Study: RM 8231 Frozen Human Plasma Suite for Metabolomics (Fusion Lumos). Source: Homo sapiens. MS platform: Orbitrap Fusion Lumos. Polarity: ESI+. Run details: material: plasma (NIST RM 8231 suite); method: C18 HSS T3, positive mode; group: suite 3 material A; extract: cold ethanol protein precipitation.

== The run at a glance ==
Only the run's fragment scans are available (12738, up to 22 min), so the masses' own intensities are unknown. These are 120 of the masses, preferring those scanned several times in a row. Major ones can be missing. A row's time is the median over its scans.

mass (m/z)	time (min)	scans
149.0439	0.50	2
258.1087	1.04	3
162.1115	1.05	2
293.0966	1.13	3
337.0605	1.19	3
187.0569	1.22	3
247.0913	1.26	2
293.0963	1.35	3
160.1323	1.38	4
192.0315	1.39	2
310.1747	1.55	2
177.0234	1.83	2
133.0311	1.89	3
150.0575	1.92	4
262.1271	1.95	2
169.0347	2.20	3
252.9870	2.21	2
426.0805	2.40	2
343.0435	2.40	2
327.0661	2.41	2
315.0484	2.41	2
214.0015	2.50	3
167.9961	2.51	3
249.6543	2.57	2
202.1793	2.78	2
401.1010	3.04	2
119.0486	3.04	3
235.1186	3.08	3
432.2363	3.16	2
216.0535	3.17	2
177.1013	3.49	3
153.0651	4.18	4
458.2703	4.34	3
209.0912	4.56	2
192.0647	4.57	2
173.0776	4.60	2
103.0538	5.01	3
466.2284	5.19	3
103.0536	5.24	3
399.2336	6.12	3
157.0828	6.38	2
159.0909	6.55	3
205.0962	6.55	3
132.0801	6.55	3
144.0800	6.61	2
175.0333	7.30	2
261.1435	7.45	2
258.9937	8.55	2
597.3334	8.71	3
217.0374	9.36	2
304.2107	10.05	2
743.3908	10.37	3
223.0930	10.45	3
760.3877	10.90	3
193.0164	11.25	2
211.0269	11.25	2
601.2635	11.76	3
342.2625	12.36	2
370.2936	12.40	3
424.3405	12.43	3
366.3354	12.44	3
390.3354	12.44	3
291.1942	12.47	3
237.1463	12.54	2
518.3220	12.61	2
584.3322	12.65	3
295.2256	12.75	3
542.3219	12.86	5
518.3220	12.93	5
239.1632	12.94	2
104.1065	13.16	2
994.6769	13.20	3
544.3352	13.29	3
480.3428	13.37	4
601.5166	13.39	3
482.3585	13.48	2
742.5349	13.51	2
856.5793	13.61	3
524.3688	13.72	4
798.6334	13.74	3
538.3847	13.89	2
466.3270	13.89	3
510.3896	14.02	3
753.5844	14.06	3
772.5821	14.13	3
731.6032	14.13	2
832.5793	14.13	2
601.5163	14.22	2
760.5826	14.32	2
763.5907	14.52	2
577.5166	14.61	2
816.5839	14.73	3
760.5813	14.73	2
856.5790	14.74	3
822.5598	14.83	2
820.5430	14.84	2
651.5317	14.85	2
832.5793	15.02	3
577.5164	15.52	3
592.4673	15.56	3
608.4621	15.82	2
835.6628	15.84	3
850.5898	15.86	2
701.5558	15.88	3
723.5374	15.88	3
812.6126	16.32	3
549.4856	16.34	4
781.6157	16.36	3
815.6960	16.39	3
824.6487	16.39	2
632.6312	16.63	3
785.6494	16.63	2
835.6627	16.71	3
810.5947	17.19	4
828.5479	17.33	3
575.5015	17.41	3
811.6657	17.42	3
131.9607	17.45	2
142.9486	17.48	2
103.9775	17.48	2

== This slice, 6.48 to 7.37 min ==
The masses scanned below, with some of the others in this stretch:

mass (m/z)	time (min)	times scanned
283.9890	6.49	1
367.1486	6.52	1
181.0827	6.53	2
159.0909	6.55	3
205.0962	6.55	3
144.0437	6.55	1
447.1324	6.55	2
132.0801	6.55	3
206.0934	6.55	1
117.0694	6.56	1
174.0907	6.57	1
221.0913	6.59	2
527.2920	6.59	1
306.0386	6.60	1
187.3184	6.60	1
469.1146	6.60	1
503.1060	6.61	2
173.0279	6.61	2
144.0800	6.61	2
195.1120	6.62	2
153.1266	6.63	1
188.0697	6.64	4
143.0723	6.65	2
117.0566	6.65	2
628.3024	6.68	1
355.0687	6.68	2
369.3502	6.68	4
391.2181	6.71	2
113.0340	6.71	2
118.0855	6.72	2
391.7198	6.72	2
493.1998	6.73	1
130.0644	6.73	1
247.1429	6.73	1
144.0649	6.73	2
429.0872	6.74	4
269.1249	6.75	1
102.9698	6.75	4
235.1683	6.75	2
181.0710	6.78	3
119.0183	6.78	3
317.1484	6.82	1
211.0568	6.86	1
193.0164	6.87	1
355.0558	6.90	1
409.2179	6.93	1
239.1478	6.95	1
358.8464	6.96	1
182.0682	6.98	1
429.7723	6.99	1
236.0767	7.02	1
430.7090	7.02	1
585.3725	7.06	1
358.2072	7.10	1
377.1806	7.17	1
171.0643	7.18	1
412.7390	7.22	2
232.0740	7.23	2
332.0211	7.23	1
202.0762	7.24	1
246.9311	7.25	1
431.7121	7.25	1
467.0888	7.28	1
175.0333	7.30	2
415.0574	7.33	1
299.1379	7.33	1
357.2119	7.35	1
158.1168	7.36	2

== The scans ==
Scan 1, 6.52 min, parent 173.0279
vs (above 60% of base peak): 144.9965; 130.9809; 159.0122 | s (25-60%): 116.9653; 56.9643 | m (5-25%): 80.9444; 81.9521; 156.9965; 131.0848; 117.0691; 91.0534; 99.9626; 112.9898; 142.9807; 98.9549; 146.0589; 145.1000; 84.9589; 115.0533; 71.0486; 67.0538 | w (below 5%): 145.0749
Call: Reads as inorganic or metal-containing ion. This scan alone may not settle the call.

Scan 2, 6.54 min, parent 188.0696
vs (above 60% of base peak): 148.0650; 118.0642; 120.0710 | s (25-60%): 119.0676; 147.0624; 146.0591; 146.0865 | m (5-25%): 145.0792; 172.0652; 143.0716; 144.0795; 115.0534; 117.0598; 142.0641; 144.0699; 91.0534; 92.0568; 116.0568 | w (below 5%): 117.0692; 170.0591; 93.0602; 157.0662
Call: Ion formula C11H10NO2+; adduct and structure open. Some main peaks are unassigned, so the spectrum may be mixed.

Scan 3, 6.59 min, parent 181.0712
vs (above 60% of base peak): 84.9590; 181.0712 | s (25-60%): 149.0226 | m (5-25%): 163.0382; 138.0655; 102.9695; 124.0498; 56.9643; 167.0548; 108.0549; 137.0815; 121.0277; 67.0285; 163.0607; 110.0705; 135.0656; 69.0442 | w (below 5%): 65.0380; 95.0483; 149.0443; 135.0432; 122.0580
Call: Ion formula C7H9N4O2+; adduct and structure open. This scan alone may not settle the call.

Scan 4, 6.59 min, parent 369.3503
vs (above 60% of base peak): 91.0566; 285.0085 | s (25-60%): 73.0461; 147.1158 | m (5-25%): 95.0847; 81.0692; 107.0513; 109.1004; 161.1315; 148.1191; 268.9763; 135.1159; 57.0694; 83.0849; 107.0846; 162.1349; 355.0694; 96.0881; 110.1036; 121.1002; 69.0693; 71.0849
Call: Ion formula C27H45+; adduct and structure open. This scan alone may not settle the call. Some main peaks are unassigned, so the spectrum may be mixed.

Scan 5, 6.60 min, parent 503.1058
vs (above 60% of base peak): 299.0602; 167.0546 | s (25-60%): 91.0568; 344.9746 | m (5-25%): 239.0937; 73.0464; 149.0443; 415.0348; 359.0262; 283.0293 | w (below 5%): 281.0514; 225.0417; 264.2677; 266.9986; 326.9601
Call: Reads as siloxane background ion.

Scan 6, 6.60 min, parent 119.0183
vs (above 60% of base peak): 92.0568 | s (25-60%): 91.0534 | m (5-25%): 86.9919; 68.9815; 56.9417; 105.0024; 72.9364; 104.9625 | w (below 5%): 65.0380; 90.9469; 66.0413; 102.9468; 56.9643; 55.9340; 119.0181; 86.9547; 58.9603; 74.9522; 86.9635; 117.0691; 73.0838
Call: Likely magnesium adduct ion: MgC2H7O4+. This scan alone may not settle the call.

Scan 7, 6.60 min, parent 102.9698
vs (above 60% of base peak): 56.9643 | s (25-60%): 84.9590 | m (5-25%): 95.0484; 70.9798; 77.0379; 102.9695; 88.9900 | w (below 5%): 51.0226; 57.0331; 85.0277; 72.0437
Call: Likely calcium adduct ion: CaCH3O3+.

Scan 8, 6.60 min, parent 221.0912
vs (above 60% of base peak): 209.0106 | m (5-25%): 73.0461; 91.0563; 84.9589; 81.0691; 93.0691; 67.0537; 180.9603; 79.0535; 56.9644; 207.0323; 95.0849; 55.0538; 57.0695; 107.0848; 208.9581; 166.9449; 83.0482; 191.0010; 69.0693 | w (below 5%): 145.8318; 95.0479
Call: Ion formula C11H13N2O3+; adduct and structure open. This scan alone may not settle the call. Some main peaks are unassigned, so the spectrum may be mixed.

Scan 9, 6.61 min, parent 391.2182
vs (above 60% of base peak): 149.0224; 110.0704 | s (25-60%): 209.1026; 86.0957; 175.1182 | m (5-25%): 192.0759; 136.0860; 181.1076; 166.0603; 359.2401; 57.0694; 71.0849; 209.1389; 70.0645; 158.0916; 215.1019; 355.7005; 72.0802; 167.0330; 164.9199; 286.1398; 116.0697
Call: By mass alone: 136.0860 C7H10N3+, 110.0704 C5H8N3+, 86.0957 C5H12N+, 71.0849 C5H11+, 57.0694 C4H9+.

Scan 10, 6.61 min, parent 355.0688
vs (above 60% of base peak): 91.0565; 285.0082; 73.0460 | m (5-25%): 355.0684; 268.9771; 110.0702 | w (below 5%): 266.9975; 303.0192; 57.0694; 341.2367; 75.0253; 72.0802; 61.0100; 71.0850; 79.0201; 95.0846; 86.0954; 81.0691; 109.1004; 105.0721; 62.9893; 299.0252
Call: Reads as siloxane background ion.

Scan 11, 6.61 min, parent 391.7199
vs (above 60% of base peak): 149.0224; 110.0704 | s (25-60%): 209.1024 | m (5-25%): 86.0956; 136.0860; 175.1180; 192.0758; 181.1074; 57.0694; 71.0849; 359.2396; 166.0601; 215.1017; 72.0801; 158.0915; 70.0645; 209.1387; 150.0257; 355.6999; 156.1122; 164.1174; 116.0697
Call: By mass alone: 136.0860 C7H10N3+, 110.0704 C5H8N3+, 86.0956 C5H12N+, 71.0849 C5H11+, 57.0694 C4H9+.

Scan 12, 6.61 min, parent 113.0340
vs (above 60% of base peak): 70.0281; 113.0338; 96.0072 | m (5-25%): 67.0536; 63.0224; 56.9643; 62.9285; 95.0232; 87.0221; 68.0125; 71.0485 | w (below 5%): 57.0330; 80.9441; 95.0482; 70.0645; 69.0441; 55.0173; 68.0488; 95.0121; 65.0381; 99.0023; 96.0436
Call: Tentatively Uracil, O=c1cc[nH]c(=O)[nH]1 (C4H4N2O2, [M+H]+). Likely class: Diazines.
Candidates for C4H4N2O2 [M+H]+, with the chance of each:
- Uracil, O=c1cc[nH]c(=O)[nH]1 (0.60)
- not listed (0.40)

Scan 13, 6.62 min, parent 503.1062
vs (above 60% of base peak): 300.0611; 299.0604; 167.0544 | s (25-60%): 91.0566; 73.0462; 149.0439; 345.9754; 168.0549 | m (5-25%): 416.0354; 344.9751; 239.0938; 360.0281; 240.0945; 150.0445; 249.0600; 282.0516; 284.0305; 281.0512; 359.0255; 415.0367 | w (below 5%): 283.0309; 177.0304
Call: Reads as siloxane background ion.

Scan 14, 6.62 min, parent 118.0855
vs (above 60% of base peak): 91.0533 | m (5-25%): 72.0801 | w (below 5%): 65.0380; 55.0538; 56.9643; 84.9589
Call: Ion formula C5H12NO2+; adduct and structure open.

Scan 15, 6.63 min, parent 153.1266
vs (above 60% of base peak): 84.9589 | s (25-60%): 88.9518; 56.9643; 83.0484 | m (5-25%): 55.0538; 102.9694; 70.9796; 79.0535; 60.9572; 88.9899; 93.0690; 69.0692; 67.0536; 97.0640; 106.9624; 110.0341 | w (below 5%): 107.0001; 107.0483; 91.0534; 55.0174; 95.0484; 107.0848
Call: Likely formula C10H16O ([M+H]+, ion C10H17O+). Some main peaks are unassigned, so the spectrum may be mixed.

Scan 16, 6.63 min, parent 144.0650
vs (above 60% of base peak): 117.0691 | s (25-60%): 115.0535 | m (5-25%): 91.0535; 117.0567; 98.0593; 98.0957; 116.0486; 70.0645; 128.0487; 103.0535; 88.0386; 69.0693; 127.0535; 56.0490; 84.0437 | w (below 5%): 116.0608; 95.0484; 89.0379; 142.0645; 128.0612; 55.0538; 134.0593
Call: Ion formula C6H10NO3+; adduct and structure open. This scan alone may not settle the call.

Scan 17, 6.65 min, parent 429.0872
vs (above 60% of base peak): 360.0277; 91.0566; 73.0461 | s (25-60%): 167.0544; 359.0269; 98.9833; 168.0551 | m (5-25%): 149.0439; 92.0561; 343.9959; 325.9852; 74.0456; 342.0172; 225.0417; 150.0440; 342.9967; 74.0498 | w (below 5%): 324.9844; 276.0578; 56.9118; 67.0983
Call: Reads as siloxane background ion. This scan alone may not settle the call.

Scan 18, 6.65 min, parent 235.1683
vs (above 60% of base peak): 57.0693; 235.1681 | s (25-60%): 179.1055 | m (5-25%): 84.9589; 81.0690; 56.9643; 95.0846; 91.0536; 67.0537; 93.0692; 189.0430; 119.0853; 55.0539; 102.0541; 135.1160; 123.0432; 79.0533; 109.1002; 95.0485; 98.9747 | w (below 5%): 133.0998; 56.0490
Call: [M+H]+ of C15H22O2; a weak lead is 3,5-Ditert-butyl-4-hydroxybenzaldehyde, CC(C)(C)c1cc(C=O)cc(C(C)(C)C)c1O or something close to it.
Candidates for C15H22O2 [M+H]+, with the chance of each:
- 3,5-Ditert-butyl-4-hydroxybenzaldehyde, CC(C)(C)c1cc(C=O)cc(C(C)(C)C)c1O (0.36)
- 3,5-Di-tert-butylsalicylaldehyde, CC(C)(C)c1cc(C=O)c(O)c(C(C)(C)C)c1 (0.12)
- not listed (0.52)

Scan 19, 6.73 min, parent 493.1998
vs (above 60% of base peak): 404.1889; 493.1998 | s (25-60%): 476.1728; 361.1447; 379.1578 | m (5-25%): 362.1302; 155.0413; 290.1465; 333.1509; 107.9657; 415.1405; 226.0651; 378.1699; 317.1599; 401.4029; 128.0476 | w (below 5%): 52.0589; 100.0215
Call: Likely formula C19H30N6O8 ([M+Na]+, ion C19H30N6NaO8+). Likely class: Polypeptides. Another ion of the same compound would help confirm this.

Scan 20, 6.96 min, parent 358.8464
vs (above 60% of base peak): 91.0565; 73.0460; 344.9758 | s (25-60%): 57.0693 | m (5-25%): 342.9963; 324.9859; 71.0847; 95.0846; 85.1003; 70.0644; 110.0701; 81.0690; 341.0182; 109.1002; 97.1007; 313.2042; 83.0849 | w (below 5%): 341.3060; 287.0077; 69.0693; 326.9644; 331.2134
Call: By mass alone: 95.0846 C7H11+, 85.1003 C6H13+, 71.0847 C5H11+, 70.0644 C4H8N+, 57.0693 C4H9+.

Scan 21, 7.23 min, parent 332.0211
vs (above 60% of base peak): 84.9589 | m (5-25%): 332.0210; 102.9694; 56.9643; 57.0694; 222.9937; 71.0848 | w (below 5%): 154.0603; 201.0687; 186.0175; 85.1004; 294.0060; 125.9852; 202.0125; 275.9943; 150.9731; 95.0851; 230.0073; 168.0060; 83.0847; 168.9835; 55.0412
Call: By mass alone: 71.0848 C5H11+, 57.0694 C4H9+.

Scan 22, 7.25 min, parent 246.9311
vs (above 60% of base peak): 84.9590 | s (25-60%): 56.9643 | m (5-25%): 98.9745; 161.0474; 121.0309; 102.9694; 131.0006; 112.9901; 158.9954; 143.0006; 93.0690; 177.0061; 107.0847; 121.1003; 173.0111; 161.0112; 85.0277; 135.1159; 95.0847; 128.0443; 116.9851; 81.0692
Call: Not annotated.

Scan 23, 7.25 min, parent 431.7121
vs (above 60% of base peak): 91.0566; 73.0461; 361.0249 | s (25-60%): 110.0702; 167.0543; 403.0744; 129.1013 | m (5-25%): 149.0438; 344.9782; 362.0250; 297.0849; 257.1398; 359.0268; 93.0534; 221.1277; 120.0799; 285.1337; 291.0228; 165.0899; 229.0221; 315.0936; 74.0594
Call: By mass alone: 165.0899 C10H13O2+, 129.1013 C6H13N2O+, 120.0799 C8H10N+, 110.0702 C5H8N3+, 93.0534 C3H9O3+.

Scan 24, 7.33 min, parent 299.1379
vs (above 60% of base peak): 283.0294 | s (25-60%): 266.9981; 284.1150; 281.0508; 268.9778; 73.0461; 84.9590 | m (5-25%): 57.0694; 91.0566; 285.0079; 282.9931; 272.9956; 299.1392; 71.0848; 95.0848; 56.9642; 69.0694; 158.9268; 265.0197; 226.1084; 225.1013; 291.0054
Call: Best ion formula, uncertain: C17H19N2O3+. This spectrum alone may not be enough to confirm it.

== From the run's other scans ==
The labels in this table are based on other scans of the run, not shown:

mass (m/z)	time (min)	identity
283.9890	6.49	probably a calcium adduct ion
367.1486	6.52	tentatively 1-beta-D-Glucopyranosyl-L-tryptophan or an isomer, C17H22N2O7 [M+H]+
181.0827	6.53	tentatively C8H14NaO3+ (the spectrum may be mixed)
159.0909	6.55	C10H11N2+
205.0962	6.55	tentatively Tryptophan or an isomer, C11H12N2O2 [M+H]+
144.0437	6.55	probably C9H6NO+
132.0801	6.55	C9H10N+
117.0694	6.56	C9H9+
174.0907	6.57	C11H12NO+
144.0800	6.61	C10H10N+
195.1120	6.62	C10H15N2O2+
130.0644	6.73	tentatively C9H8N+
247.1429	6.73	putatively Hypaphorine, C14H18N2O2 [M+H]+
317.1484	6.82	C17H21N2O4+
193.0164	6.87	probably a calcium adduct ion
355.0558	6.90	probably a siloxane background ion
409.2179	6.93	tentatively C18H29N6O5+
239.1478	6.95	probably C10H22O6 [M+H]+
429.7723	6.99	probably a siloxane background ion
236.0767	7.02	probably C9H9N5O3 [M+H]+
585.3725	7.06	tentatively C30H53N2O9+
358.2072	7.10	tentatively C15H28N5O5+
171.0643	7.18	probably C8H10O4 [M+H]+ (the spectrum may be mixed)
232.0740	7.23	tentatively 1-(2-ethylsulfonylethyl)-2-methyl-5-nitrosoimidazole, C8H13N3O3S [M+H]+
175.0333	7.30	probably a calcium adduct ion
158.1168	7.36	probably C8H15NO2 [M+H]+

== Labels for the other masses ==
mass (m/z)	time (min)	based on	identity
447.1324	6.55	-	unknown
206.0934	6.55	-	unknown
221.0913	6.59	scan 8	probably C11H13N2O3+ (the spectrum may be mixed)
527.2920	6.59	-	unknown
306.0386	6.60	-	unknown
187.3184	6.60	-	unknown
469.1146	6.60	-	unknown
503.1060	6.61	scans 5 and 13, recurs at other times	probably a siloxane background ion (perhaps background, or a peak's tail)
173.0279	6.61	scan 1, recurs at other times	probably an inorganic or metal-containing ion (perhaps background, or a peak's tail)
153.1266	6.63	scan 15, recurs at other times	probably C10H16O [M+H]+ (the spectrum may be mixed) (perhaps background, or a peak's tail)
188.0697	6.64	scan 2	probably C11H10NO2+ (the spectrum may be mixed)
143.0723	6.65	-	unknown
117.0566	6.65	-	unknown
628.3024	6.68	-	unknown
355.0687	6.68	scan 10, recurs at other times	probably a siloxane background ion (perhaps background, or a peak's tail)
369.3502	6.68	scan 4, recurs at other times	probably C27H45+ (the spectrum may be mixed) (perhaps background, or a peak's tail)
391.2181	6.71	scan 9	unknown
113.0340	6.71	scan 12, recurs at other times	tentatively Uracil, C4H4N2O2 [M+H]+ (perhaps background, or a peak's tail)
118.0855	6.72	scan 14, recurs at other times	probably C5H12NO2+ (perhaps background, or a peak's tail)
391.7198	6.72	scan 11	unknown
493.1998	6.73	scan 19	probably C19H30N6O8 [M+Na]+
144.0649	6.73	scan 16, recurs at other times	probably C6H10NO3+ (perhaps background, or a peak's tail)
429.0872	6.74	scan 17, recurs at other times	probably a siloxane background ion (perhaps background, or a peak's tail)
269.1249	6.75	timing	probably [M+Na]+ of the molecule that gives 247.1429 (putatively Hypaphorine)
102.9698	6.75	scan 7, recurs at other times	probably a calcium adduct ion (perhaps background, or a peak's tail)
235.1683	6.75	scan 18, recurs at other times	tentatively 3,5-Ditert-butyl-4-hydroxybenzaldehyde or an isomer, C15H22O2 [M+H]+, usually a lab contaminant (perhaps background, or a peak's tail)
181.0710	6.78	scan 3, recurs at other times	probably C7H9N4O2+ (perhaps background, or a peak's tail)
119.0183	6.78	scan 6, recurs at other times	probably a magnesium adduct ion (perhaps background, or a peak's tail)
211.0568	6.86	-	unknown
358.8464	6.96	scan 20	unknown
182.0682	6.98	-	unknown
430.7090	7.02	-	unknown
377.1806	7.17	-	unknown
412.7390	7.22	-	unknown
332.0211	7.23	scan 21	unknown
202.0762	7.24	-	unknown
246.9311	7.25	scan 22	unknown
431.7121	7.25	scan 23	unknown
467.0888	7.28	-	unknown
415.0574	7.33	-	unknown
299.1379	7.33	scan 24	tentatively C17H19N2O3+
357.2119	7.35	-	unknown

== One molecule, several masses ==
- At 6.73 min, 2 masses probably come from one molecule, putatively Hypaphorine (C14H18N2O2): 247.1429 [M+H]+ and 269.1249 [M+Na]+.